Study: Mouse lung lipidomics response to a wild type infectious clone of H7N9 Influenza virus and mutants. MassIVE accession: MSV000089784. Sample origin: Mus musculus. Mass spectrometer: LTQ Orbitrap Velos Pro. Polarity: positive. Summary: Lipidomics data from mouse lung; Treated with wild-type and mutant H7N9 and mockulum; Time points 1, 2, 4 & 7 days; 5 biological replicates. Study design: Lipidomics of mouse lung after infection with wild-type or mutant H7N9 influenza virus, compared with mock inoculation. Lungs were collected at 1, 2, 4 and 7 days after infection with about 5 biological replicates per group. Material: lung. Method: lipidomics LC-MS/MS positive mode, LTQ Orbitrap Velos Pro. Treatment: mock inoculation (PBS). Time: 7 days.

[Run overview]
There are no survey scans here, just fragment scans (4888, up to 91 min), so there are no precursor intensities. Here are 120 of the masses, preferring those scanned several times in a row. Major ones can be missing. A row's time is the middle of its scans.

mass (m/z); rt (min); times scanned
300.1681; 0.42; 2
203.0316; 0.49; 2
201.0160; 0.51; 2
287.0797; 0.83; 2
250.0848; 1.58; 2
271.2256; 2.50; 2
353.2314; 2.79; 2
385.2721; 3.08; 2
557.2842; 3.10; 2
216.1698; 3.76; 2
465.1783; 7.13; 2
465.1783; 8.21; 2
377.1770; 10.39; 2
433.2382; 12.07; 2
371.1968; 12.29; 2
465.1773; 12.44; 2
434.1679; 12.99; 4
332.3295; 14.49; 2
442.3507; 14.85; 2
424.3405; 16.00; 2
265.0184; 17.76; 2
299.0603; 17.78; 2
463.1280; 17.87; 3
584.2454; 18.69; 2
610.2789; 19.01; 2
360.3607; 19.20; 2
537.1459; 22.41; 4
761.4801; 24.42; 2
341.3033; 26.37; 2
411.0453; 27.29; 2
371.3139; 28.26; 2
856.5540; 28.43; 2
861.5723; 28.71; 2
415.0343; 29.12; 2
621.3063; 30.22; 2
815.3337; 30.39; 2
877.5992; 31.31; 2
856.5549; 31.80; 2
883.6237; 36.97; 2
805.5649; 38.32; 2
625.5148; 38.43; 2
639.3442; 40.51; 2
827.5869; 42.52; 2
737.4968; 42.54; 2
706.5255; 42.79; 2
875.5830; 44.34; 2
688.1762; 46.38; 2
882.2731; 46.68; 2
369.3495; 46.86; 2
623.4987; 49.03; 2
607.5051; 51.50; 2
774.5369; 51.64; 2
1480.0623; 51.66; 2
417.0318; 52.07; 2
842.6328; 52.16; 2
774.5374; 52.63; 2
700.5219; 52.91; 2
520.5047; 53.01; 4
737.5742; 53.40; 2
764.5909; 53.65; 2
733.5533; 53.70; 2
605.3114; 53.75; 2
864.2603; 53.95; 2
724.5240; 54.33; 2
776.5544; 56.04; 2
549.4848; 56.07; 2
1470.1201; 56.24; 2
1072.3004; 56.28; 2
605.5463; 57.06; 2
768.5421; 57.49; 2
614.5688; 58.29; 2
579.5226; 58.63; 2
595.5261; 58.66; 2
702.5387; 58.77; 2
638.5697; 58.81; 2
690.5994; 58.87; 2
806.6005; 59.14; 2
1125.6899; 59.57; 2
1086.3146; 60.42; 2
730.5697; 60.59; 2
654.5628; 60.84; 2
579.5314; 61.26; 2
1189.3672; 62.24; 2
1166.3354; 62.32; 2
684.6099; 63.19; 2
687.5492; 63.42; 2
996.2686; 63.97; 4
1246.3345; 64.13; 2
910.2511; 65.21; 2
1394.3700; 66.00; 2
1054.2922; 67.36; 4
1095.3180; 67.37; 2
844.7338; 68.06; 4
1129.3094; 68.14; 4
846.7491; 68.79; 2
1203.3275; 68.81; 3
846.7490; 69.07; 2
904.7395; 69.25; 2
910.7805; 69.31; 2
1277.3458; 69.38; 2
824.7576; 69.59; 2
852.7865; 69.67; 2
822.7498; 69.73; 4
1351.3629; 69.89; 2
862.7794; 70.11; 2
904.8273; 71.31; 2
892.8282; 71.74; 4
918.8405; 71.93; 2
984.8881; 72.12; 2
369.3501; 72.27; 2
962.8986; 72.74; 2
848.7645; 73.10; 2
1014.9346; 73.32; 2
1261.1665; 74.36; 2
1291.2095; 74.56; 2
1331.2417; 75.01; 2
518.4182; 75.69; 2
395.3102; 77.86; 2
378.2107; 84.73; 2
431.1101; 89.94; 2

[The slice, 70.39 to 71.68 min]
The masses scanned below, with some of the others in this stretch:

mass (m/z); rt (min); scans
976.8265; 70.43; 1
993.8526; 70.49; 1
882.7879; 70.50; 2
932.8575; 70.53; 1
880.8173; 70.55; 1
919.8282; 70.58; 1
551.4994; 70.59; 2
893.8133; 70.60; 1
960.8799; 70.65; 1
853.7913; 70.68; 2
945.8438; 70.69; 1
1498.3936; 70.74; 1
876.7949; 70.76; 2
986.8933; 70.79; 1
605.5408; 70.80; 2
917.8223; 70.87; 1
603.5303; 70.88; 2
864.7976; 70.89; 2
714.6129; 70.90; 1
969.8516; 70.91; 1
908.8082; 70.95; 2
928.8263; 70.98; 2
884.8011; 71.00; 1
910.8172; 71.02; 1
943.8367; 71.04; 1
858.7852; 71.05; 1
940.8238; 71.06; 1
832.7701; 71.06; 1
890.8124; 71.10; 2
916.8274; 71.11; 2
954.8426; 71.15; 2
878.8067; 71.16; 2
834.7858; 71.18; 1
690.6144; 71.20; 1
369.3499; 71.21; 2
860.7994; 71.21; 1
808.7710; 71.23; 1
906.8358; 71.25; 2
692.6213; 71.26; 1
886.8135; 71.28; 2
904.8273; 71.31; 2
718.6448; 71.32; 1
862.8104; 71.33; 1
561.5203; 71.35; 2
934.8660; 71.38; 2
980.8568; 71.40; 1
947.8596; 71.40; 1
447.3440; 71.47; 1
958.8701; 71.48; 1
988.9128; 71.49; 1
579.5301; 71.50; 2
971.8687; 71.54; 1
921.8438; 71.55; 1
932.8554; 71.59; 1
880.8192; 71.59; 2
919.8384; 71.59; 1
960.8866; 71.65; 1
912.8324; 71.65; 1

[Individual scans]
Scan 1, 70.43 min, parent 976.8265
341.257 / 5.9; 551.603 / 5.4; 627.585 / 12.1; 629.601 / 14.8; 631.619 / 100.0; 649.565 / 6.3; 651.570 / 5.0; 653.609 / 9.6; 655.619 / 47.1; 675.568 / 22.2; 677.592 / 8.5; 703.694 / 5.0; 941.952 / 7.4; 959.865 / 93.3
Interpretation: Composition C63H110NO6+; not identified further. This scan alone may not settle the call.

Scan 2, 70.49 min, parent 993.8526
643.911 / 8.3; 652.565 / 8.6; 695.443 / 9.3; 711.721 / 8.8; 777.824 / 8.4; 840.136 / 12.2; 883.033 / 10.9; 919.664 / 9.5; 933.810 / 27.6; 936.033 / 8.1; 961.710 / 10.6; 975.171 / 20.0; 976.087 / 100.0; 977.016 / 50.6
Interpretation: Ion formula probably C63H113N2O6+. Another ion of the same compound would help confirm this.

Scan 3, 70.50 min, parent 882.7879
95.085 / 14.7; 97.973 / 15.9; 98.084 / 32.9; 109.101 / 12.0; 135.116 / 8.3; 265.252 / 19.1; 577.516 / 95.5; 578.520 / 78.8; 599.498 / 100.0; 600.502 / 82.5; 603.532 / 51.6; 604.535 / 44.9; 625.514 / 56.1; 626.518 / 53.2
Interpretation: Small ions: 135.116 C10H15+, 109.101 C8H13+, 95.085 C7H11+. No confident formula. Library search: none.

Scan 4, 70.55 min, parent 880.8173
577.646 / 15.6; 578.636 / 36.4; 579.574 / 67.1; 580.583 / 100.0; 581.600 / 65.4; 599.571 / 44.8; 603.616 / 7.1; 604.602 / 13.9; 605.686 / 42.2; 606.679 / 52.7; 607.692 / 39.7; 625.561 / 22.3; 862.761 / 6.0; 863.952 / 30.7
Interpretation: Ion formula probably C55H108NO6+. The selected precursor is its M+2 isotope peak.

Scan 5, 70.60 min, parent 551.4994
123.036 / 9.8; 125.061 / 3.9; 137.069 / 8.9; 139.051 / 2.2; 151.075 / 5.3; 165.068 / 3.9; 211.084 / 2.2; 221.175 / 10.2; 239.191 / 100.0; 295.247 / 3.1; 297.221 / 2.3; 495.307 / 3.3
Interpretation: Composition C35H67O4+; not identified further. This scan alone may not settle the call.

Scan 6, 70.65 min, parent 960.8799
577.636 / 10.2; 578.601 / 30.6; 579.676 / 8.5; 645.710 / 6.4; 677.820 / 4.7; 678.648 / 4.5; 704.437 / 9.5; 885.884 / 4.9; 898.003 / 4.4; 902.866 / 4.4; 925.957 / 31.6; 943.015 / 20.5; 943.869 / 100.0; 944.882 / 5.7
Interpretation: Ion formula probably C61H116NO6+. The selected precursor is its M+2 isotope peak.

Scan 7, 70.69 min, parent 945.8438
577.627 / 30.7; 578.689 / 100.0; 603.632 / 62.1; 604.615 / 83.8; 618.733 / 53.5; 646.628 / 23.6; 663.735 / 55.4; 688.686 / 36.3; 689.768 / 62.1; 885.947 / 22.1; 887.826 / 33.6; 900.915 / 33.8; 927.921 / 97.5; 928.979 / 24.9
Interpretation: Ion formula probably C60H113O7+.

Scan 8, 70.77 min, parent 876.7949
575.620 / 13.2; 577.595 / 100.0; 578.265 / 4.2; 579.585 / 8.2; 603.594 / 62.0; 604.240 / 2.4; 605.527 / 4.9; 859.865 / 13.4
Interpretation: Composition C55H106NO6+; not identified further. This scan alone may not settle the call.

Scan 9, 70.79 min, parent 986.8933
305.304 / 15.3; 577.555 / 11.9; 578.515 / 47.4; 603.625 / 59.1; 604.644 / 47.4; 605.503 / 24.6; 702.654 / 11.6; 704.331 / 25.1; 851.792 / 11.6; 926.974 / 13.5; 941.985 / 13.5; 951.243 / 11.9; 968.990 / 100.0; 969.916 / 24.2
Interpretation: Ion formula probably C63H118NO6+. The selected precursor is its M+2 isotope peak.

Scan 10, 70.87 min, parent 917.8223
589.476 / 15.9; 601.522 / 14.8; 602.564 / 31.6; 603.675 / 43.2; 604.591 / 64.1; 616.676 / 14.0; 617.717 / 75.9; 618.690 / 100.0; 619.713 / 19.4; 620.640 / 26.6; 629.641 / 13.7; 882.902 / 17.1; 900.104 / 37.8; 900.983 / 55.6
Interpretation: Ion formula probably C57H109N2O6+. Another ion of the same compound would help confirm this.

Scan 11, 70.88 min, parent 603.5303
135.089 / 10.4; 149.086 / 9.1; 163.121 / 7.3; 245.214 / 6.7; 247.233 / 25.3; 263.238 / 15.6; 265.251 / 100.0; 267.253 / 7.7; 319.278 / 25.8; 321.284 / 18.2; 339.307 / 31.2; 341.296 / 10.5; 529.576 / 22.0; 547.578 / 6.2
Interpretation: Ion formula probably C39H71O4+.

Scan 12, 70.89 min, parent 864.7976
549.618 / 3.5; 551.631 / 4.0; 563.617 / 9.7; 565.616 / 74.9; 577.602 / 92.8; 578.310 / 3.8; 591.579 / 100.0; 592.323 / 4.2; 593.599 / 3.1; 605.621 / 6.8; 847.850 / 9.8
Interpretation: Composition C54H106NO6+; not identified further. This scan alone may not settle the call.

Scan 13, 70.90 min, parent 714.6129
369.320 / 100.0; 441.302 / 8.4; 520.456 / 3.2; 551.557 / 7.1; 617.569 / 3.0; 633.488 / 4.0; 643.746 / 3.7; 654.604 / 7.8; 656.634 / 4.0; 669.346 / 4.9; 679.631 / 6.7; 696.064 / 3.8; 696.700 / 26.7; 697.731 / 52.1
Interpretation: Ion formula probably C49H80NO2+. This scan alone may not settle the call. Some main peaks are unassigned, so the spectrum may be mixed.

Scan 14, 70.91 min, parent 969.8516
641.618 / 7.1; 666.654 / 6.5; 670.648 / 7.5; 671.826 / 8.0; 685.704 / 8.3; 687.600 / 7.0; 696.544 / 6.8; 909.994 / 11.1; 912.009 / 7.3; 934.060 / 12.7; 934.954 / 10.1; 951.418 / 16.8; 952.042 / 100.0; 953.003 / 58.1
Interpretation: Ion formula probably C61H113N2O6+. Another ion of the same compound would help confirm this. Some main peaks are unassigned, so the spectrum may be mixed.

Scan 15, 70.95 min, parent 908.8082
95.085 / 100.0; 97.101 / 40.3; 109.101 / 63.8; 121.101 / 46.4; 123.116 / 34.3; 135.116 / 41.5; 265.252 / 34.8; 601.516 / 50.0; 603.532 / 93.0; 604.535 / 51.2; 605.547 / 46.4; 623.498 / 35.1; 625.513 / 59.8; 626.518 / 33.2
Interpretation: Small ions: 135.116 C10H15+, 121.101 C9H13+, 109.101 C8H13+, 97.101 C7H13+, 95.085 C7H11+. No confident formula. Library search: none.

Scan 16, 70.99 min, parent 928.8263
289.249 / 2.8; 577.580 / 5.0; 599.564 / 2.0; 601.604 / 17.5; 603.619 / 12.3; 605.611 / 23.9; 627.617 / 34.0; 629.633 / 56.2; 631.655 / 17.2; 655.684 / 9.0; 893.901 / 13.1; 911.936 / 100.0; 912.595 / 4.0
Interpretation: Ion formula probably C59H110NO6+.

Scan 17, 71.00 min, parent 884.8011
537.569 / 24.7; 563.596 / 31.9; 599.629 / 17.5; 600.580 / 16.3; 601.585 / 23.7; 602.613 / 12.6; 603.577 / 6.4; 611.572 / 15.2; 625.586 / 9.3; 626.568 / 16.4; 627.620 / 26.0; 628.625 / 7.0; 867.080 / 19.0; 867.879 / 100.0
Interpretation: Ion formula probably C57H106NO5+. This scan alone may not settle the call.

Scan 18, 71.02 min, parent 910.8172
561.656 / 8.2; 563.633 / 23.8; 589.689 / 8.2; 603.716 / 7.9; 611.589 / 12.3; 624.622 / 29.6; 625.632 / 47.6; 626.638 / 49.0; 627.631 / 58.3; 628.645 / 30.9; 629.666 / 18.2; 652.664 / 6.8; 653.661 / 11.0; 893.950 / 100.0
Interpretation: Ion formula probably C59H108NO5+. Another ion of the same compound would help confirm this.

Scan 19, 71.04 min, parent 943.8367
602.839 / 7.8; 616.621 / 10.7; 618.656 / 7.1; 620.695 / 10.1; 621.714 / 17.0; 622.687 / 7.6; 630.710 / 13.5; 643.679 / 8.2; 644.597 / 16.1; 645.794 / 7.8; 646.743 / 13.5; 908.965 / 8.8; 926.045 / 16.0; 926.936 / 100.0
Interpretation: Ion formula probably C59H111N2O6+. Another ion of the same compound would help confirm this. Some main peaks are unassigned, so the spectrum may be mixed.

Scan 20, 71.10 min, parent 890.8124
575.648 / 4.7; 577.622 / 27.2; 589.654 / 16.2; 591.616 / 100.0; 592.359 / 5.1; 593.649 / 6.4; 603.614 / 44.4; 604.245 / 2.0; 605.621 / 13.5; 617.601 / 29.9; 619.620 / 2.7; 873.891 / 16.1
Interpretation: Composition C56H108NO6+; not identified further. This scan alone may not settle the call.

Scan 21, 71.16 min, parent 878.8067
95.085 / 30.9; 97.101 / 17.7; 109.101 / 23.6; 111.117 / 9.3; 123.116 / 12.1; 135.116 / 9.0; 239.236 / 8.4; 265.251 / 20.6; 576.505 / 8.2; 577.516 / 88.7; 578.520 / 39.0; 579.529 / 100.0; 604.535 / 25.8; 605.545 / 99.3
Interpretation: Ion formula probably C55H106NO6+. The selected precursor is its M+2 isotope peak. Confidence 0.58.

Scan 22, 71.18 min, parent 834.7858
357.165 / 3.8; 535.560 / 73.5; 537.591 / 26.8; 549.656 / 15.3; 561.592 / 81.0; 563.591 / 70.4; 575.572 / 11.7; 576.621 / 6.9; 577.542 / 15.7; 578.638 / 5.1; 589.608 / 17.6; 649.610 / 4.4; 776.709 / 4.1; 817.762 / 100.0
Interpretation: Neutral losses: NH3 to 817.762. Ion formula probably C53H104NO5+.

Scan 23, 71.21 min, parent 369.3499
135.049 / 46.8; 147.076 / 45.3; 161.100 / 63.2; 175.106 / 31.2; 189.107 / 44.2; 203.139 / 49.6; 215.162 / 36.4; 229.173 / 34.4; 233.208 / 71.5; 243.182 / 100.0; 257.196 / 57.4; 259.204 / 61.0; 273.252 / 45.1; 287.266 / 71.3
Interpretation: Composition C27H45+; not identified further. This scan alone may not settle the call. Some main peaks are unassigned, so the spectrum may be mixed.

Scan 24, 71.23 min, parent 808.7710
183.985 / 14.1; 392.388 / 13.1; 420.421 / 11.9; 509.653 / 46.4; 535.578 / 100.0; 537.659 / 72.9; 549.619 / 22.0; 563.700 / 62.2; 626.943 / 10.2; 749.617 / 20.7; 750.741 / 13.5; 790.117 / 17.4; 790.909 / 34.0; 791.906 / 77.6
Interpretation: Ion formula probably C51H102NO5+.

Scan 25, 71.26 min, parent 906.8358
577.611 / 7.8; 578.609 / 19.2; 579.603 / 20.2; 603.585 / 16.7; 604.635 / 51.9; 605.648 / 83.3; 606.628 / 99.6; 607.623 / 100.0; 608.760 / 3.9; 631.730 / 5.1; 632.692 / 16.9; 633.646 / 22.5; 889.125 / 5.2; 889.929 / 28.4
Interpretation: Ion formula probably C57H110NO6+. The selected precursor is its M+2 isotope peak. Confidence 0.57.

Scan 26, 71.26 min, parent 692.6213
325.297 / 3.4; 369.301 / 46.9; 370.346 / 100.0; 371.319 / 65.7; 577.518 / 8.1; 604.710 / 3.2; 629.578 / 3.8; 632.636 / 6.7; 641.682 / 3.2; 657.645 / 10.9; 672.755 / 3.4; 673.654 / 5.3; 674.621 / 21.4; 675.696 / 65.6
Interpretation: Ion formula probably C47H80NO2+. The selected precursor is its M+2 isotope peak.

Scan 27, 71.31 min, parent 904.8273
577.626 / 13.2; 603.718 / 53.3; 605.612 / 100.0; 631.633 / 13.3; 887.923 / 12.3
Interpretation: Composition C57H110NO6+; not identified further. This scan alone may not settle the call.

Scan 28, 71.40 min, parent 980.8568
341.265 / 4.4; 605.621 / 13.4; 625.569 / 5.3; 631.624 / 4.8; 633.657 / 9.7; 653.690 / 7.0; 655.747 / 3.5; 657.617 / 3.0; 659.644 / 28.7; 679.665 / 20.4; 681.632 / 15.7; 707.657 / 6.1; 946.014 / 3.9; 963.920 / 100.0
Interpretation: Peaks explained: 659.644 C48H83+, 653.690 C47H89+, 605.621 C41H81O2+. Ion formula probably C63H114NO6+. Some main peaks are unassigned, so the spectrum may be mixed.

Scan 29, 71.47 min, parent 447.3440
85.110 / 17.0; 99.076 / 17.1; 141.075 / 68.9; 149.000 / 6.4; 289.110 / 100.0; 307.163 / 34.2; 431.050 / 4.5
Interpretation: Ion formula probably C28H47O4+. This scan alone may not settle the call. Some main peaks are unassigned, so the spectrum may be mixed.

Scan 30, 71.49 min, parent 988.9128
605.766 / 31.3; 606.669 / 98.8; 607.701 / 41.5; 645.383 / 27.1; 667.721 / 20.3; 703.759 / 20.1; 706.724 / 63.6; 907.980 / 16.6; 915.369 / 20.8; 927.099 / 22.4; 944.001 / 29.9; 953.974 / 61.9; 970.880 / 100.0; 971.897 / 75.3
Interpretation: Ion formula probably C63H120NO6+. The selected precursor is its M+2 isotope peak.

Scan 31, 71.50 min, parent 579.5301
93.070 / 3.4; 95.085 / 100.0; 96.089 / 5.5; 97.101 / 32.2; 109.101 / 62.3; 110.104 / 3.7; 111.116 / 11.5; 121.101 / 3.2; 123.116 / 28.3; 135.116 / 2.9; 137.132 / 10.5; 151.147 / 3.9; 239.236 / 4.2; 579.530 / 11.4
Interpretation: Peaks explained: 109.101 C8H13+, 95.085 C7H11+. Ion formula probably C37H71O4+.

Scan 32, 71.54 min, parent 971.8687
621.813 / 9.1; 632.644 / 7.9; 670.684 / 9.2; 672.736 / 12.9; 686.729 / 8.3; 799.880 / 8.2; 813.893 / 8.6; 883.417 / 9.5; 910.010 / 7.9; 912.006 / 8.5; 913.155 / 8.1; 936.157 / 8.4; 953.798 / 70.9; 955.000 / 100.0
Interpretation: Ion formula probably C61H115N2O6+. Another ion of the same compound would help confirm this. Some main peaks are unassigned, so the spectrum may be mixed.

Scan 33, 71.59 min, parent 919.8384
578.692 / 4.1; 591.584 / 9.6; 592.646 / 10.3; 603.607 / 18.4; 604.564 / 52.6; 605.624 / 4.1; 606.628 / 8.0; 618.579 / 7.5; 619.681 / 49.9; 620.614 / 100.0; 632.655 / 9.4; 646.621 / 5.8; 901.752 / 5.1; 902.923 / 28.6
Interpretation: Ion formula probably C57H111N2O6+. Another ion of the same compound would help confirm this. Confidence 0.70.

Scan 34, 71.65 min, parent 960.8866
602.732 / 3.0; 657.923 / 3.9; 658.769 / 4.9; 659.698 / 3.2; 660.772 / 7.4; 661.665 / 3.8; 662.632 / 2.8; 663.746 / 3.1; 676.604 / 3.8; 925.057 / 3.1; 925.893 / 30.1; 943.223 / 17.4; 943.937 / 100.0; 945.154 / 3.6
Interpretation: Ion formula probably C61H118NO6+. This scan alone may not settle the call. Some main peaks are unassigned, so the spectrum may be mixed.

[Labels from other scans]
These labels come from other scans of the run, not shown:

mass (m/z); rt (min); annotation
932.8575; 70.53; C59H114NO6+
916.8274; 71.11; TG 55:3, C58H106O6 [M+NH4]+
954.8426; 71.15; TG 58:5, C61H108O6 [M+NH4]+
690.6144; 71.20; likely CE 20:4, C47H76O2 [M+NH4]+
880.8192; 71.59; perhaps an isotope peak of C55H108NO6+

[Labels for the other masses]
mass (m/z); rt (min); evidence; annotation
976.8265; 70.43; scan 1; probably C63H110NO6+
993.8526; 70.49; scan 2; tentatively C63H113N2O6+
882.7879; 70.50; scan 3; unknown
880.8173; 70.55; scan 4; perhaps an isotope peak of C55H108NO6+
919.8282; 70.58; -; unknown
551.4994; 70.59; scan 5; probably C35H67O4+
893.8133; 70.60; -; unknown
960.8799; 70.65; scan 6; perhaps an isotope peak of C61H116NO6+
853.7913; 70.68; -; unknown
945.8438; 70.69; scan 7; tentatively C60H113O7+
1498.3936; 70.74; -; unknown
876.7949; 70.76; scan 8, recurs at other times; probably C55H106NO6+ (perhaps background, or a peak's tail)
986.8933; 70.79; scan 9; perhaps an isotope peak of C63H118NO6+
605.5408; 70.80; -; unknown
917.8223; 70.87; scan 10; tentatively C57H109N2O6+
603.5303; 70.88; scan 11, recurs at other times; tentatively C39H71O4+ (perhaps background, or a peak's tail)
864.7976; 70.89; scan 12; probably C54H106NO6+
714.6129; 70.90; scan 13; tentatively C49H80NO2+ (the spectrum may be mixed)
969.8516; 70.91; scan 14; tentatively C61H113N2O6+ (the spectrum may be mixed)
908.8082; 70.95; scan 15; unknown
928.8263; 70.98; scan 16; tentatively C59H110NO6+
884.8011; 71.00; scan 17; tentatively C57H106NO5+
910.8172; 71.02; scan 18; tentatively C59H108NO5+
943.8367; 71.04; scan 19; tentatively C59H111N2O6+ (the spectrum may be mixed)
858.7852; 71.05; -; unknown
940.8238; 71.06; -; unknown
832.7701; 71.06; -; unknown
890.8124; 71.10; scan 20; probably C56H108NO6+
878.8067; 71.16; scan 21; perhaps an isotope peak of C55H106NO6+
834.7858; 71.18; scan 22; tentatively C53H104NO5+
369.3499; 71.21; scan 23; probably C27H45+ (the spectrum may be mixed)
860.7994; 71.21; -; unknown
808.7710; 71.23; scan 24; tentatively C51H102NO5+
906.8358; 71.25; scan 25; perhaps an isotope peak of C57H110NO6+
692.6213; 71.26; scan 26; perhaps an isotope peak of C47H80NO2+
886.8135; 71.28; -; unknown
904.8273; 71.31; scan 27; probably C57H110NO6+
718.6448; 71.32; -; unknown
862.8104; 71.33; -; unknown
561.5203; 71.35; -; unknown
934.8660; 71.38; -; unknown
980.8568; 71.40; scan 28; tentatively C63H114NO6+ (the spectrum may be mixed)
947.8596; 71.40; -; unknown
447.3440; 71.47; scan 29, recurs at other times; tentatively C28H47O4+ (the spectrum may be mixed) (perhaps background, or a peak's tail)
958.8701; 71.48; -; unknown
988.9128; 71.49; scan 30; perhaps an isotope peak of C63H120NO6+
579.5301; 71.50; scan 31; tentatively C37H71O4+
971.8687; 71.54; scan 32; tentatively C61H115N2O6+ (the spectrum may be mixed)
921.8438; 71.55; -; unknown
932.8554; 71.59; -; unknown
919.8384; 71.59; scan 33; tentatively C57H111N2O6+
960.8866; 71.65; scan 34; tentatively C61H118NO6+ (the spectrum may be mixed)
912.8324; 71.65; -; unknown